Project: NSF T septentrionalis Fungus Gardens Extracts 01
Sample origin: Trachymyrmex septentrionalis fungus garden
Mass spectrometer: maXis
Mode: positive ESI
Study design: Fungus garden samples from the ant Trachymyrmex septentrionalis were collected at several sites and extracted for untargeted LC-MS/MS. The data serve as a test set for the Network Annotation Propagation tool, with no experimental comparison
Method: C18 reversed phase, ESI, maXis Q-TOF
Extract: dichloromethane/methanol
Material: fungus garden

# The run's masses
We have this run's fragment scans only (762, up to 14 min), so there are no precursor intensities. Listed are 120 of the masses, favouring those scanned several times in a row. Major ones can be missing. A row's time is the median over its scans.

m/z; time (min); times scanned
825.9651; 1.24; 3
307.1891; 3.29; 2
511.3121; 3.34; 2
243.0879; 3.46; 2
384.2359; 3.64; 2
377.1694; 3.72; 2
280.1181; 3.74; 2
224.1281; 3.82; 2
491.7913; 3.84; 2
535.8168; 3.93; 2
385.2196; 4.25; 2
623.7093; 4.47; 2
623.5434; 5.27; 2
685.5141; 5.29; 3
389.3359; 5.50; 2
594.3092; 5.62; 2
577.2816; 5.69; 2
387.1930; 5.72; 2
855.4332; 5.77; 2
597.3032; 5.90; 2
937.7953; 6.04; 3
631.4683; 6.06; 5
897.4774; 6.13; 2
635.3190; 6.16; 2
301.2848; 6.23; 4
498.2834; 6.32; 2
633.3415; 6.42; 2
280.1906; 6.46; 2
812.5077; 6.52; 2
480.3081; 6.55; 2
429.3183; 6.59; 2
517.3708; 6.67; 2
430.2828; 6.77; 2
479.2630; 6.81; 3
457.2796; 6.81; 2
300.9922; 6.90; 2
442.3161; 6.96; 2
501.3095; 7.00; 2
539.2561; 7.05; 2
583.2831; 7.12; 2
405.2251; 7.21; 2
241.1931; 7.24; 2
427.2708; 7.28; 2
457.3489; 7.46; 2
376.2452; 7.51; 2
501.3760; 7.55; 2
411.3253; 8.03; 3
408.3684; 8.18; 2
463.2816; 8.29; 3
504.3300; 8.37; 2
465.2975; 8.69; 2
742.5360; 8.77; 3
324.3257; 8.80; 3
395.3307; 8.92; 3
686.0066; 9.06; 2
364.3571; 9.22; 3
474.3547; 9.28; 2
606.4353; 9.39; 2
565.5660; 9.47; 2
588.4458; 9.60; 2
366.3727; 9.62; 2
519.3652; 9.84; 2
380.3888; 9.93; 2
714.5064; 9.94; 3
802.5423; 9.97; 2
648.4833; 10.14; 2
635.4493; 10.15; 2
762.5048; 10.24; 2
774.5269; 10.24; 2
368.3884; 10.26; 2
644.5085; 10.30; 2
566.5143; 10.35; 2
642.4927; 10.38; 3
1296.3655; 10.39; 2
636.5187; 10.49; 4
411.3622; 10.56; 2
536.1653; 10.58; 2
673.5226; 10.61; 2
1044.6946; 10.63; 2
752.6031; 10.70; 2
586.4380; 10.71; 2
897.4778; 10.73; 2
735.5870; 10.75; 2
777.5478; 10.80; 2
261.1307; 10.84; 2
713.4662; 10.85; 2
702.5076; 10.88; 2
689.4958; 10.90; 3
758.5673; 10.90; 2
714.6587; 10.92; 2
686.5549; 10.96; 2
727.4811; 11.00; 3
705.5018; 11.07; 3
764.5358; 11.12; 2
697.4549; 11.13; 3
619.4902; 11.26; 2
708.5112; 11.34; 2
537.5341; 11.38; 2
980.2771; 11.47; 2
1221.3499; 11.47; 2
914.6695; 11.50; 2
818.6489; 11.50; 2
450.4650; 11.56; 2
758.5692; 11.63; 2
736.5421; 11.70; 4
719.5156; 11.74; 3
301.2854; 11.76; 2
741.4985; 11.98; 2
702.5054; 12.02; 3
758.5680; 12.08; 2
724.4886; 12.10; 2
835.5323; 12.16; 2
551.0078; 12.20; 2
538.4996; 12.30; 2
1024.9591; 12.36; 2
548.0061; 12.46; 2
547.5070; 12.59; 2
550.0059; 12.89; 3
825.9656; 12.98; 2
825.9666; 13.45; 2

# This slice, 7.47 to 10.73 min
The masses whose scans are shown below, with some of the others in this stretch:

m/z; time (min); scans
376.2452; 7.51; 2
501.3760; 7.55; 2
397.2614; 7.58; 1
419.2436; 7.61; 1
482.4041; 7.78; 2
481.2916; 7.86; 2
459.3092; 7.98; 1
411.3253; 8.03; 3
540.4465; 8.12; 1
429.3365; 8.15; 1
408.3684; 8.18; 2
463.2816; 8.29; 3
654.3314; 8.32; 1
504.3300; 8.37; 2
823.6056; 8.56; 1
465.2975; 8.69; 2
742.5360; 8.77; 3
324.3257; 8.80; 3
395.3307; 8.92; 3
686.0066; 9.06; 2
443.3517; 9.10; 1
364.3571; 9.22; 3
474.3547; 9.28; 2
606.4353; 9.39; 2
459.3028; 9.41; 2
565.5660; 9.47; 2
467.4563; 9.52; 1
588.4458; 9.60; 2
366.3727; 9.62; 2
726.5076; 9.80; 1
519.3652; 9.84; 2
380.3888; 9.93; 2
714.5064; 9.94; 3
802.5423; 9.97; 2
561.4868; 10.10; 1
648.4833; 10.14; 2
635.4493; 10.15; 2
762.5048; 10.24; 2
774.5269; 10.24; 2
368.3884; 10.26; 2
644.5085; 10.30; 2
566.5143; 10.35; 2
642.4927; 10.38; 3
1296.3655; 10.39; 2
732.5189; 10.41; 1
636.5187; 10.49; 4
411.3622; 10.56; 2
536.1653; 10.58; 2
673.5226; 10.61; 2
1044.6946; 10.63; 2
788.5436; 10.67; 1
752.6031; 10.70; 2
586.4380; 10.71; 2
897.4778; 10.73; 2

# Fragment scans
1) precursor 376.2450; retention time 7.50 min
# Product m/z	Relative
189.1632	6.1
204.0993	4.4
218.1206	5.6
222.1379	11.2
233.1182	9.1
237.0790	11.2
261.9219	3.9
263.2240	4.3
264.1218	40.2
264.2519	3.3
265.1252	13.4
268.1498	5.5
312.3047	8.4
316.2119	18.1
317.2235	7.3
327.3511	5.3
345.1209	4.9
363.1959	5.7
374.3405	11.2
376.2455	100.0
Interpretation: Best ion formula, uncertain: C20H35NNaO4+. This scan alone may not settle the call.

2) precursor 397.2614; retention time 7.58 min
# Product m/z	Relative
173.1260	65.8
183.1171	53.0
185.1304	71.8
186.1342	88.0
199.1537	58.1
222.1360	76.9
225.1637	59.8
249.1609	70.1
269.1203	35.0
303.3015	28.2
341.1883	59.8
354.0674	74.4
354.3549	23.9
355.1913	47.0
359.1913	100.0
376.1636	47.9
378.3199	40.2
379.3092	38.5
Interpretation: Best ion formula, uncertain: C19H41O6S+. Another ion of the same compound would help confirm this. Some main peaks are unassigned, so the spectrum may be mixed.

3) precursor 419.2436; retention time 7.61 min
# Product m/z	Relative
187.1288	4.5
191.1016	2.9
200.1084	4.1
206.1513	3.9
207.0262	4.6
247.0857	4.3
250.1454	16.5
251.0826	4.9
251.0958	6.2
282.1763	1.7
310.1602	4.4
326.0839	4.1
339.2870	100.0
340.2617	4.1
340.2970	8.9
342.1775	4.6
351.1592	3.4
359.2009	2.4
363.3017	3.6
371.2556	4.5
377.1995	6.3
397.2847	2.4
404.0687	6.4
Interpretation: Ion C19H40NaO6S+, likely [M+Na]+ of C19H40O6S; structure open. This scan alone may not settle the call.
Candidates for C19H40O6S [M+Na]+, with the chance of each: 2-(2-pentadecoxyethoxy)ethyl hydrogen sulfate, CCCCCCCCCCCCCCCOCCOCCOS(=O)(=O)O: 0.18; 1,3-bis(2-ethylhexoxy)propan-2-yl hydrogen sulfate, CCCCC(CC)COCC(COCC(CC)CCCC)OS(=O)(=O)O: 0.06; [(2R)-3-hexadecoxy-2-hydroxypropyl] hydrogen sulfate, CCCCCCCCCCCCCCCCOCC(O)COS(=O)(=O)O: 0.05; 1,3-bis(6-methylheptoxy)propan-2-yl hydrogen sulfate, CC(C)CCCCCOCC(COCCCCCC(C)C)OS(=O)(=O)O: 0.05; none of these: 0.66
Peaks: 339.2870 C19H40NaO3+ (loss of SO3)

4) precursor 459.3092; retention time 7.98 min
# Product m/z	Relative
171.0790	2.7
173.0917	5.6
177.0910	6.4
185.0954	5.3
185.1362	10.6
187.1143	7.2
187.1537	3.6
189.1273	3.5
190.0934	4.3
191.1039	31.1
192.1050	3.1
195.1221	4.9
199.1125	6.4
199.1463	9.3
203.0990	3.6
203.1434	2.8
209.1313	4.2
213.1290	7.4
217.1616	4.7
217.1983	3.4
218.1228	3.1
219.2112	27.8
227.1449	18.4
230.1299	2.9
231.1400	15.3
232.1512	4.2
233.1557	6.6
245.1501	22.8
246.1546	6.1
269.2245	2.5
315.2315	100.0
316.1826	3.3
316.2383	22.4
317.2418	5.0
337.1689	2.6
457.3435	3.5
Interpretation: The ion is C28H43O5+. This scan alone may not settle the call.
Candidates for C28H42O5 [M+H]+, with the chance of each: Chaxine B, CC(C)C(C)C=CC(C)C1CCC2C(=CC(=O)OC3(C)CCC(O)CC3=O)C(=O)CCC21C: 0.12; CC(C)C(C)C=CC(C)C1CCC2C(=CC(=O)OC3CCC(C)(O)C(=O)C3)C(=O)CCC21C: 0.03; none of these: 0.85
Peaks: 316.2383 C21H32O2+•; 315.2315 C21H31O2+; 219.2112 C16H27+; 209.1313 C16H17+; 199.1125 C14H15O+; 195.1221 C8H19O5+; 185.0954 C13H13O+; 177.0910 C11H13O2+

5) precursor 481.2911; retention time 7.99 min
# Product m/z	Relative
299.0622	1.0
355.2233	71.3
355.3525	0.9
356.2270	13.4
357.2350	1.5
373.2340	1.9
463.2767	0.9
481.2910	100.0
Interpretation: Ion C28H42NaO5+, likely [M+Na]+ of C28H42O5; structure open.
Peaks: 481.2910 C28H42NaO5+ (precursor); 355.2233 C21H32NaO3+

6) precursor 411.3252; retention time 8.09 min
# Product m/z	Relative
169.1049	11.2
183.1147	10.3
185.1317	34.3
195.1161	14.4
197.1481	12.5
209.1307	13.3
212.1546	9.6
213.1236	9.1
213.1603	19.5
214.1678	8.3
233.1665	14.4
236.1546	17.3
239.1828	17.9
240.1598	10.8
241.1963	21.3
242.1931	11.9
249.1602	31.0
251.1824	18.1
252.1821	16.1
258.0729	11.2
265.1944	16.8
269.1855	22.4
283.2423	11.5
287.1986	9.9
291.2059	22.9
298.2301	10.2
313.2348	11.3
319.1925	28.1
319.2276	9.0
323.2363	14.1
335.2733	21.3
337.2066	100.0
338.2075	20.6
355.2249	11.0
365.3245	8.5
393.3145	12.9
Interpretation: Best ion formula, uncertain: C28H43O2+. Some main peaks are unassigned, so the spectrum may be mixed.

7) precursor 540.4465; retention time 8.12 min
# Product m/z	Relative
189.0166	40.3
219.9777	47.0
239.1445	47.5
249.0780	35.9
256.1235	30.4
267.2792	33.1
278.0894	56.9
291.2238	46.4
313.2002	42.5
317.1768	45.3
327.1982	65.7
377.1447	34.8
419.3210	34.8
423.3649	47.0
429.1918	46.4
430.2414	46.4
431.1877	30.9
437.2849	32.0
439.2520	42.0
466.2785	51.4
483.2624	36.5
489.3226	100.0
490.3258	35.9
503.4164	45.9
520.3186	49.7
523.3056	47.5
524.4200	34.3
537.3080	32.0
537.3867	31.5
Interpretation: Best ion formula, uncertain: C28H62NO8+. This scan alone may not settle the call.

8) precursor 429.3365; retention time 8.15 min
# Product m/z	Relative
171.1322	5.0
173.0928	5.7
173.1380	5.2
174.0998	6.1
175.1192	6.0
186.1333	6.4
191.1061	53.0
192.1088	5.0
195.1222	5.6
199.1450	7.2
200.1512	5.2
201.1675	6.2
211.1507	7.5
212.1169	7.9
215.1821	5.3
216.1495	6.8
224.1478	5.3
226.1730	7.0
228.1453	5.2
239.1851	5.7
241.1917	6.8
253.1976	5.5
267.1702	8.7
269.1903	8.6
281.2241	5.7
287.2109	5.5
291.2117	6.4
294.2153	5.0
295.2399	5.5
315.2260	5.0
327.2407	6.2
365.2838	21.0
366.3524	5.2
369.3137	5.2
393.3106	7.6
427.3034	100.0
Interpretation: Best ion formula, uncertain: C28H45O3+.

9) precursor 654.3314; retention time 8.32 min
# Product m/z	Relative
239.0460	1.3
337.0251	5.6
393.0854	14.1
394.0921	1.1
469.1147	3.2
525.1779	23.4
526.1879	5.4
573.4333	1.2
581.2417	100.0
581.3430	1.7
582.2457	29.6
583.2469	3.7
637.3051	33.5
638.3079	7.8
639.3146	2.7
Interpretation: Best ion formula, uncertain: C33H54NO8P2+. The call may need more than this one scan.
Candidates for C33H50O8P2 [M+NH4]+, with the chance of each: CC(C)(C)c1ccc(OP2(=O)OCC3(CO2)COP(=O)(Oc2ccc(C(C)(C)C)cc2C(C)(C)C)OC3)c(C(C)(C)C)c1: 0.34; none of these: 0.66
Peaks: 637.3051 C33H51O8P2+ (loss of NH3); 581.2417 C29H43O8P2+ (loss of C4H11N); 525.1779 C25H35O8P2+; 393.0854 C15H23O8P2+; 337.0251 C18H10O5P+

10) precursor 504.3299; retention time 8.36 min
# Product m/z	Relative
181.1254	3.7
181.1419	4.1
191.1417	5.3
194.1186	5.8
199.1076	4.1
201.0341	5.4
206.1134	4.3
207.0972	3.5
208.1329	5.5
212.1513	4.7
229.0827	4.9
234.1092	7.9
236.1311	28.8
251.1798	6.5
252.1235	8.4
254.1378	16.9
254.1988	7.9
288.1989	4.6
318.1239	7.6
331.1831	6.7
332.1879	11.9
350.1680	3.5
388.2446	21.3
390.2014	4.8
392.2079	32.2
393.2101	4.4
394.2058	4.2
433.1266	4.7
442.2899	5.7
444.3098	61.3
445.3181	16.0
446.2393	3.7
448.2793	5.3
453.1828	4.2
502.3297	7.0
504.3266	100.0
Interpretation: Ion C27H47NNaO6+, likely [M+Na]+ of C27H47NO6; structure open. This scan alone may not settle the call.
Peaks: 504.3266 C27H47NNaO6+ (precursor); 445.3181 C27H43NO4+•; 388.2446 C21H35NNaO4+; 254.1378 C13H20NO4+; 252.1235 C13H18NO4+; 251.1798 C19H23+; 234.1092 C11H17NNaO3+; 229.0827 C12H14NaO3+; 208.1329 C12H18NO2+

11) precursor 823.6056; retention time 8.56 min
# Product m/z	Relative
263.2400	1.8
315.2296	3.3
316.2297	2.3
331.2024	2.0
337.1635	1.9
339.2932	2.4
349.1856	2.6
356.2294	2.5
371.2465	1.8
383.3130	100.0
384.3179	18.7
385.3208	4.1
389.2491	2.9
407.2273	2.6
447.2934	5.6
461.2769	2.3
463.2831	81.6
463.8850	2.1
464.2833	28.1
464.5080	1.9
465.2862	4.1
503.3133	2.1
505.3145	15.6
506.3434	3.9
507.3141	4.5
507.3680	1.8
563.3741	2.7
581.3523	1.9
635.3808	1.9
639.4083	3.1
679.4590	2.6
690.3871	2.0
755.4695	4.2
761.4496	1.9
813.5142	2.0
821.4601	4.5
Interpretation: Best ion formula, uncertain: C47H85NO8P+. The selected precursor is its M+1 isotope peak.

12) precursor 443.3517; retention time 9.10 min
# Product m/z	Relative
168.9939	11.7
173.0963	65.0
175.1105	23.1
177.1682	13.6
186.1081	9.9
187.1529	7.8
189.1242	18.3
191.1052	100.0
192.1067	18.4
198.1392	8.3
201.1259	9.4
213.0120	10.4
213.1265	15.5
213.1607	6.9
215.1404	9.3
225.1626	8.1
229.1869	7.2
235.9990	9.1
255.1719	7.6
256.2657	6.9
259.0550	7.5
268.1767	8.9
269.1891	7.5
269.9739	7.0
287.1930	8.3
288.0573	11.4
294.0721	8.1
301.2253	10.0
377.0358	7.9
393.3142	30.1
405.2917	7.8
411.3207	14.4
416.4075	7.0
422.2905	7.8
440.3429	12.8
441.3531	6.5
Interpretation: Ion C29H47O3+, likely [M+H]+ of C29H46O3; structure open.

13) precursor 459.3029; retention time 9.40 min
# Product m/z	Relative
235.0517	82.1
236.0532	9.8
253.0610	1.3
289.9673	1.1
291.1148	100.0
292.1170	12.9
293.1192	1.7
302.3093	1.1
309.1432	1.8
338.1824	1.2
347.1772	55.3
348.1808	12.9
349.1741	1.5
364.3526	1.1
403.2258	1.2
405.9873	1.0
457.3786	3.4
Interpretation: Ion C28H44O3P+, likely [M+H]+ of C28H43O3P; structure open.
Candidates for C28H43O3P [M+H]+, with the chance of each: bis(2,4-ditert-butylphenyl) hydrogen phosphite, CC(C)(C)c1ccc(OP(O)Oc2ccc(C(C)(C)C)cc2C(C)(C)C)c(C(C)(C)C)c1: 0.49; bis(3,5-ditert-butylphenyl) hydrogen phosphite, CC(C)(C)c1cc(OP(O)Oc2cc(C(C)(C)C)cc(C(C)(C)C)c2)cc(C(C)(C)C)c1: 0.03; bis(3,4-ditert-butylphenyl) hydrogen phosphite, CC(C)(C)c1ccc(OP(O)Oc2ccc(C(C)(C)C)c(C(C)(C)C)c2)cc1C(C)(C)C: 0.03; none of these: 0.45
Peaks: 347.1772 C20H28O3P+; 291.1148 C16H20O3P+; 235.0517 C12H12O3P+

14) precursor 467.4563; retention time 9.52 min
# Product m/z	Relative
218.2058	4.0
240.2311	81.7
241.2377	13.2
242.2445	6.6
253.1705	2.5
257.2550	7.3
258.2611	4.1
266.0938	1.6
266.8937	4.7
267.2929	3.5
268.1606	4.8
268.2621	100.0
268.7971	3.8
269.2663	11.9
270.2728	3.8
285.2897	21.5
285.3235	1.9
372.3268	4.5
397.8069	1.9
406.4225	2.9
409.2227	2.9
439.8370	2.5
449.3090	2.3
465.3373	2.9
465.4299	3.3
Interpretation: Ion C29H59N2O2+, likely [M+H]+ of C29H58N2O2; structure open.
Peaks: 285.2897 C17H37N2O+; 268.2621 C17H34NO+; 240.2311 C15H30NO+

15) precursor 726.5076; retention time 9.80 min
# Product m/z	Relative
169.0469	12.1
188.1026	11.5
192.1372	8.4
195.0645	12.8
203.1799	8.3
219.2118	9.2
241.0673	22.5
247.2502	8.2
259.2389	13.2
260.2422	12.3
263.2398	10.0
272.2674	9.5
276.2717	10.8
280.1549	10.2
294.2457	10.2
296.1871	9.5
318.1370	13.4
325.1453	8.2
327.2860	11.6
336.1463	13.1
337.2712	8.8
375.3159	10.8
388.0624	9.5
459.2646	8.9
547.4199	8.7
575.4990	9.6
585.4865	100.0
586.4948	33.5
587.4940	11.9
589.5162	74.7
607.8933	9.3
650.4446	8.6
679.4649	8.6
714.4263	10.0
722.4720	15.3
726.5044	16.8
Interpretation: [M+H]+ of PE 35:4, C40H72NO8P (rule-based lipid annotation).
Peaks: 726.5044 C40H73NO8P+ (precursor); 589.5162 C38H69O4+; 586.4948 C34H69NO4P+; 585.4865 C38H65O4+; 318.1370 C18H23O3P+•; 280.1549 C15H22NO4+; 203.1799 C15H23+; 195.0645 C10H11O4+; 192.1372 C12H18NO+

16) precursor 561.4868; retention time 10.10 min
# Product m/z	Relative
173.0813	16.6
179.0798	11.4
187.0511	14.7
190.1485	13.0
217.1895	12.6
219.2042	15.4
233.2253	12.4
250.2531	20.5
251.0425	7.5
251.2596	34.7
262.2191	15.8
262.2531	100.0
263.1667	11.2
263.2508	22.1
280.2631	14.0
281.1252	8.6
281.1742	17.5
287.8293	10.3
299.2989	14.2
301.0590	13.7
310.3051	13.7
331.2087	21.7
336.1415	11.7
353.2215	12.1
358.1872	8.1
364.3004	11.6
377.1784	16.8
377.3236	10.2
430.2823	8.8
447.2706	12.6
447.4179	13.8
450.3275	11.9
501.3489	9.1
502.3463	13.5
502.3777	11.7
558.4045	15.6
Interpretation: Best ion formula, uncertain: C36H65O4+. The call may need more than this one scan. Some main peaks are unassigned, so the spectrum may be mixed.

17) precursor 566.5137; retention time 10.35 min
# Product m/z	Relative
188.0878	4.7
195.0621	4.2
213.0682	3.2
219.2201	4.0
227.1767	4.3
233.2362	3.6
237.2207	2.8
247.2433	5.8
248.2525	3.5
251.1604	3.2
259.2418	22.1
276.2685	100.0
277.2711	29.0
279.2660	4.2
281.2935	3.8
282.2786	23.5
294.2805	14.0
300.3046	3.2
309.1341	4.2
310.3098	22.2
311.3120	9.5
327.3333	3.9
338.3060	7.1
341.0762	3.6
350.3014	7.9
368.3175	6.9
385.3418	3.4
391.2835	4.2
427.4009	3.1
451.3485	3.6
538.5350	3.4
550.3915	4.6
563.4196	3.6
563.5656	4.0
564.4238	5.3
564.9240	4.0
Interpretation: The ion is C35H68NO4+.
Peaks: 338.3060 C21H40NO2+; 310.3098 C20H40NO+; 282.2786 C18H36NO+; 276.2685 C19H34N+; 259.2418 C19H31+

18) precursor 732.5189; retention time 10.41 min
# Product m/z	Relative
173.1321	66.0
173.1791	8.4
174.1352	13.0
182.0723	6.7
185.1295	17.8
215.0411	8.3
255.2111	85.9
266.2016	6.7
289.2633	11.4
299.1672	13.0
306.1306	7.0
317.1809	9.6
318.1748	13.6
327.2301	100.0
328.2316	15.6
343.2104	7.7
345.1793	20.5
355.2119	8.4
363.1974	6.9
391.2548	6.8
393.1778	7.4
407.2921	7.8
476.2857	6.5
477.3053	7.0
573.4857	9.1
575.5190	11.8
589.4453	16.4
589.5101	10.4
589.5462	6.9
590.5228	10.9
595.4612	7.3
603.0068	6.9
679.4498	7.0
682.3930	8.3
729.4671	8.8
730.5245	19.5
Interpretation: The ion is C46H70NO6+. Likely class: Prenol lipids.
Candidates for C46H66O6 [M+NH4]+, with the chance of each: CC(C)c1ccc2c(c1)CCC1C(C)(C(=O)OCC(O)CCC(O)COC(=O)C3(C)CCCC4(C)c5ccc(C(C)C)cc5CCC34)CCCC21C: 0.08; CC(C)c1ccc2c(c1)CCC1C(C)(C(=O)OCCOCCOCCOC(=O)C3(C)CCCC4(C)c5ccc(C(C)C)cc5CCC34)CCCC21C: 0.05; none of these: 0.87
Peaks: 589.4453 C36H61O6+; 575.5190 C41H67O+; 573.4857 C37H65O4+; 407.2921 C28H39O2+; 355.2119 C19H31O6+; 343.2104 C18H31O6+; 327.2301 C22H31O2+; 299.1672 C22H21N+•; 255.2111 C19H27+; 173.1321 C13H17+

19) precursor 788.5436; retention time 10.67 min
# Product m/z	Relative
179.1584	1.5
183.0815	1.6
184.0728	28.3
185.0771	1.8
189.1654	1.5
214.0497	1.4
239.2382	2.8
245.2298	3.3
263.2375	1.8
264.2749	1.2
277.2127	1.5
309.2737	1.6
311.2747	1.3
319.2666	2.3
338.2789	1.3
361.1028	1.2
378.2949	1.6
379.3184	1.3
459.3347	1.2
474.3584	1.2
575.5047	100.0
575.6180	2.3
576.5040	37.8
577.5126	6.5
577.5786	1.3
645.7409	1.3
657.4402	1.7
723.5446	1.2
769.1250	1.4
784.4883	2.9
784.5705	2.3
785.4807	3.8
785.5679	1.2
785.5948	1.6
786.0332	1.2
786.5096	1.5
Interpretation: [M+H]+ of PS 36:2, C42H78NO10P.
Peaks: 575.5047 C37H67O4+; 184.0728 C5H15NO4P+

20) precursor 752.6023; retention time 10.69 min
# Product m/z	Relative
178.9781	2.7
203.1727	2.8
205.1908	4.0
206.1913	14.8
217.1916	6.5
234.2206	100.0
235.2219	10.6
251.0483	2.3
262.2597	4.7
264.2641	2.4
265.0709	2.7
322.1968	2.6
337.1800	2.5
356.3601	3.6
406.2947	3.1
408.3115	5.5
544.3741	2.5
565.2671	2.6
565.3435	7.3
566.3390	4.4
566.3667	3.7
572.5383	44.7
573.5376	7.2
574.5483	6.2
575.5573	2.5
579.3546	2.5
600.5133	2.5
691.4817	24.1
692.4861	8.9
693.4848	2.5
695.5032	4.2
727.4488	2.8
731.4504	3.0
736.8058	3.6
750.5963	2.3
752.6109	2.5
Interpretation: Ion C44H82NO8+, likely [M+H]+ of C44H81NO8; structure open. Likely class: Sphingolipids.
Peaks: 752.6109 C44H82NO8+ (precursor); 573.5376 C42H69+; 572.5383 C38H70NO2+; 408.3115 C24H42NO4+; 234.2206 C16H28N+

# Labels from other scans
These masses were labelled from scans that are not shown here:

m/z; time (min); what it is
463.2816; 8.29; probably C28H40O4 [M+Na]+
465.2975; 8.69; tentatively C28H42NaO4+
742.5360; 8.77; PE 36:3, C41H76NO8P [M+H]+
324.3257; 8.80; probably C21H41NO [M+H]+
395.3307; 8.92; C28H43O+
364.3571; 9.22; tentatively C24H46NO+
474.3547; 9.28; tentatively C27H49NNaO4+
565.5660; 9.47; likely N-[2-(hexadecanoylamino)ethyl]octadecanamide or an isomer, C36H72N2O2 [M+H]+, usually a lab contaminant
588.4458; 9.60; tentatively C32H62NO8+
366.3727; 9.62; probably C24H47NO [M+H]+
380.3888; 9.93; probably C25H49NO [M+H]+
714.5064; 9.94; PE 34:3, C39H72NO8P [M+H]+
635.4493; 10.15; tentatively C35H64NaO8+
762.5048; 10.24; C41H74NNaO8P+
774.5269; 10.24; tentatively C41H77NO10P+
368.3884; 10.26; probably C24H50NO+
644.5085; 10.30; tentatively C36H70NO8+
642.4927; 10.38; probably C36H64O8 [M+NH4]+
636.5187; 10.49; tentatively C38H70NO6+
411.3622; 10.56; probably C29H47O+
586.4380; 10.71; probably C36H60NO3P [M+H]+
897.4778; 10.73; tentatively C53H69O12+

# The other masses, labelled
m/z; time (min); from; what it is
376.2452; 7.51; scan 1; tentatively C20H35NNaO4+
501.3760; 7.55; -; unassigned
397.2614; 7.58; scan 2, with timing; probably [M+H]+ of the molecule that gives 419.2436 (C19H40O6S)
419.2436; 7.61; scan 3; probably C19H40O6S [M+Na]+
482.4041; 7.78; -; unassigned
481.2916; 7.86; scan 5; probably C28H42O5 [M+Na]+
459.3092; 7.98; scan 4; probably C28H43O5+
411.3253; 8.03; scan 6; tentatively C28H43O2+ (the spectrum may be mixed)
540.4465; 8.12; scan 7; tentatively C28H62NO8+
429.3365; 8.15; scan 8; tentatively C28H45O3+
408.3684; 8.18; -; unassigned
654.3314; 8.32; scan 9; tentatively C33H54NO8P2+
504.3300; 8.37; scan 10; probably C27H47NO6 [M+Na]+
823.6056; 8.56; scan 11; perhaps an isotope peak of C47H85NO8P+
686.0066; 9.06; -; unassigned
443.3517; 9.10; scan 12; probably C29H46O3 [M+H]+
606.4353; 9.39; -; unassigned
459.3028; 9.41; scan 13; probably C28H43O3P [M+H]+
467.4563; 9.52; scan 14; probably C29H58N2O2 [M+H]+
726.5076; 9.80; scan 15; PE 35:4, C40H72NO8P [M+H]+
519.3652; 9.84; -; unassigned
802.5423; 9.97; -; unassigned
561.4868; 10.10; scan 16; tentatively C36H65O4+ (the spectrum may be mixed)
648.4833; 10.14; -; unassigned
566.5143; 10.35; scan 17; C35H68NO4+
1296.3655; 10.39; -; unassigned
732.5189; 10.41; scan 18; C46H70NO6+
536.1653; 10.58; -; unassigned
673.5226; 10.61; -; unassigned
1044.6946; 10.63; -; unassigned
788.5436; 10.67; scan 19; PS 36:2, C42H78NO10P [M+H]+
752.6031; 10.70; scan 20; probably C44H81NO8 [M+H]+

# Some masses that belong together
- At 7.61 min, 2 masses probably come from one molecule, C19H40O6S: 419.2436 [M+Na]+ and 397.2614 [M+H]+.